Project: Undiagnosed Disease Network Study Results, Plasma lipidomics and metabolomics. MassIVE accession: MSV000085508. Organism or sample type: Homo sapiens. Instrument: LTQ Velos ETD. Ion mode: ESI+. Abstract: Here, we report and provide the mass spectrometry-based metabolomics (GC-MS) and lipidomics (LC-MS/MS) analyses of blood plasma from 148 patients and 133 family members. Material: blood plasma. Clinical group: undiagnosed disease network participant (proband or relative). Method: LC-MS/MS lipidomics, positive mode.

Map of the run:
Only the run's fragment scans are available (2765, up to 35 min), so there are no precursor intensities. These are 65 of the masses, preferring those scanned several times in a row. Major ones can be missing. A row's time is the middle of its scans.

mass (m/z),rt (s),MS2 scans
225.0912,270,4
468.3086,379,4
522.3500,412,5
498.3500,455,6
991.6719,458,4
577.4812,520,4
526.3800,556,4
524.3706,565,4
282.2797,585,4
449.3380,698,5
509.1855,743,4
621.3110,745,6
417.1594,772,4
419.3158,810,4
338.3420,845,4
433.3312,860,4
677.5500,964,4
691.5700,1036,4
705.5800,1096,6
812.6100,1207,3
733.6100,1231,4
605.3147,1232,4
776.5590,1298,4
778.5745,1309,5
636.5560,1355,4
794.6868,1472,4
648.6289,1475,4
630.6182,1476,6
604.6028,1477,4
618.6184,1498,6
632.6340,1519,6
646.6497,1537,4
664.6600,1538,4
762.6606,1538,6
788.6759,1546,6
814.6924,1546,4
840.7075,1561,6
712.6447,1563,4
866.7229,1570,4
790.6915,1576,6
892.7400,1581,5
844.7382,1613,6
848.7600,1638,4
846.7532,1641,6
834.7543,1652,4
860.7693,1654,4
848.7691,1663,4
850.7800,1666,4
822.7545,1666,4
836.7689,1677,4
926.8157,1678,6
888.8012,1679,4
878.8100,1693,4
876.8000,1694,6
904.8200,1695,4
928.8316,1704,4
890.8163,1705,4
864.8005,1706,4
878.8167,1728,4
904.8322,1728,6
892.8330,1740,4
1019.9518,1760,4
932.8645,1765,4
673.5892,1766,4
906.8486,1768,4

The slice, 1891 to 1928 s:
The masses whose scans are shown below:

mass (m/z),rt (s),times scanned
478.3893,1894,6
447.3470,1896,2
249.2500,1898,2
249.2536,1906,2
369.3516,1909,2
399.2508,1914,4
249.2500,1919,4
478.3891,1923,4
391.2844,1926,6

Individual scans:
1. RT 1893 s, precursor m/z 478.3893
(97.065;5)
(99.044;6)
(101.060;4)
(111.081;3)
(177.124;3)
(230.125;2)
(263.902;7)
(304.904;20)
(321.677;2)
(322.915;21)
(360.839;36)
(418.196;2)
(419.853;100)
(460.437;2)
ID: Ion formula probably C29H52NO4+. A better scan would help confirm this. Some main peaks are unassigned, so the spectrum may be mixed.

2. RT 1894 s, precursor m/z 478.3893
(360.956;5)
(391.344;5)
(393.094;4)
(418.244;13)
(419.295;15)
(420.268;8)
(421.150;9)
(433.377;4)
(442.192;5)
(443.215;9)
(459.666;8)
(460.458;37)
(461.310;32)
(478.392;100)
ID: Ion formula probably C29H52NO4+. A better scan would help confirm this.

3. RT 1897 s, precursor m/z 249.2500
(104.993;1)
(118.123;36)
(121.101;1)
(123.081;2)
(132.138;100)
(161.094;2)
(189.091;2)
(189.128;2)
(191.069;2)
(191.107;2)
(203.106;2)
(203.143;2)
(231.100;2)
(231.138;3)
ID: No confident formula. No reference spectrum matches.

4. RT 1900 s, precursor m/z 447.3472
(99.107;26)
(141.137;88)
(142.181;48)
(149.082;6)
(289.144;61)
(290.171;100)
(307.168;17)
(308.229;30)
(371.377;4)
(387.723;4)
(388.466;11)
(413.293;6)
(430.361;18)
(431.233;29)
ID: Ion formula probably C28H47O4+. A better scan would help confirm this. Some main peaks are unassigned, so the spectrum may be mixed.

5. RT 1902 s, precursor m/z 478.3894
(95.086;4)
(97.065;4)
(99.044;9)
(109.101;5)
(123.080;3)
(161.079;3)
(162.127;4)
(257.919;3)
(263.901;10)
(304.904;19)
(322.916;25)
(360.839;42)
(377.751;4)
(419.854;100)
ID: Ion formula probably C29H52NO4+. A better scan would help confirm this. Some main peaks are unassigned, so the spectrum may be mixed.

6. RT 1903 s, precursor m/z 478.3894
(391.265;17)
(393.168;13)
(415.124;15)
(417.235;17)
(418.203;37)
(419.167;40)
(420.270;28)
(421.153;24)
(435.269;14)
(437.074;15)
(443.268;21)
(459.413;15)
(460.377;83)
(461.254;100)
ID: Ion formula probably C29H52NO4+.

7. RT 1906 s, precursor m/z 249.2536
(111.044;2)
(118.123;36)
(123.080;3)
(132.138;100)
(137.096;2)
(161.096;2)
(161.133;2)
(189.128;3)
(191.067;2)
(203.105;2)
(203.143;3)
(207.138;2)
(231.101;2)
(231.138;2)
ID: Small ions: 132.138 C7H18NO+, 118.123 C6H16NO+. No confident formula. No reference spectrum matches.

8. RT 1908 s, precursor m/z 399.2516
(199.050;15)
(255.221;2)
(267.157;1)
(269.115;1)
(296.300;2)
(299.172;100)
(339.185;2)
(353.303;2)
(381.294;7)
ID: Composition C18H40O7P+; not identified further. A better scan would help confirm this. Some main peaks are unassigned, so the spectrum may be mixed.

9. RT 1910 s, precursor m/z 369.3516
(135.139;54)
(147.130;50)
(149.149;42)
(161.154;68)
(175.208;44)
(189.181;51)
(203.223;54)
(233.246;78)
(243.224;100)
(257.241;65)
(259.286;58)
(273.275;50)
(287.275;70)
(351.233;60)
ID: Composition C27H45+; not identified further. A better scan would help confirm this.

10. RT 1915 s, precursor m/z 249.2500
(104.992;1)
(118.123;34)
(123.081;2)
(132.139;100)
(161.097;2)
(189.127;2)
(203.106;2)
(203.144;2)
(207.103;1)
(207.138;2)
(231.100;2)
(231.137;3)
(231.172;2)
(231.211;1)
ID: No confident formula. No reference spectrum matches.

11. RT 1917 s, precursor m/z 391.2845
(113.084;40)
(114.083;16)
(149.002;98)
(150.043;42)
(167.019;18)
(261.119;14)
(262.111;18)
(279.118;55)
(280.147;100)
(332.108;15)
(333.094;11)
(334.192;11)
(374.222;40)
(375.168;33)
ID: Composition C24H39O4+; not identified further. A better scan would help confirm this. Some main peaks are unassigned, so the spectrum may be mixed.

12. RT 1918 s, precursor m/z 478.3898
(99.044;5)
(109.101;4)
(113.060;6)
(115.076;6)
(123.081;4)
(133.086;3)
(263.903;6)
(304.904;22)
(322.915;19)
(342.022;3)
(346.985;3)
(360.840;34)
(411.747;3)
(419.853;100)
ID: Ion formula probably C29H52NO4+. A better scan would help confirm this. Some main peaks are unassigned, so the spectrum may be mixed.

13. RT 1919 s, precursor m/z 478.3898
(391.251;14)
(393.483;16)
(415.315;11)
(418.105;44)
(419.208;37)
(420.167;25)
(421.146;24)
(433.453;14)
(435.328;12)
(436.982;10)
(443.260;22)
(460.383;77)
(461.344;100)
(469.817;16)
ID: Ion formula probably C29H52NO4+. A better scan would help confirm this.

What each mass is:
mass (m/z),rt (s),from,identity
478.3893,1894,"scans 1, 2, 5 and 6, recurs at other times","tentatively C29H52NO4+ (the spectrum may be mixed) (perhaps background, or a peak's tail)"
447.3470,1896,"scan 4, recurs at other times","tentatively C28H47O4+ (the spectrum may be mixed) (perhaps background, or a peak's tail)"
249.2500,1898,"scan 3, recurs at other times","unknown (perhaps background, or a peak's tail)"
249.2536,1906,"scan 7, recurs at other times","unknown (perhaps background, or a peak's tail)"
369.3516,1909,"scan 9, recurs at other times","probably C27H45+ (perhaps background, or a peak's tail)"
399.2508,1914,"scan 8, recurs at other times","probably C18H40O7P+ (the spectrum may be mixed) (perhaps background, or a peak's tail)"
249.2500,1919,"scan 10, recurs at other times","unknown (perhaps background, or a peak's tail)"
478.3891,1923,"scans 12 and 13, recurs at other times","tentatively C29H52NO4+ (the spectrum may be mixed) (perhaps background, or a peak's tail)"
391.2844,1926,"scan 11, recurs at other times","probably C24H39O4+ (the spectrum may be mixed) (perhaps background, or a peak's tail)"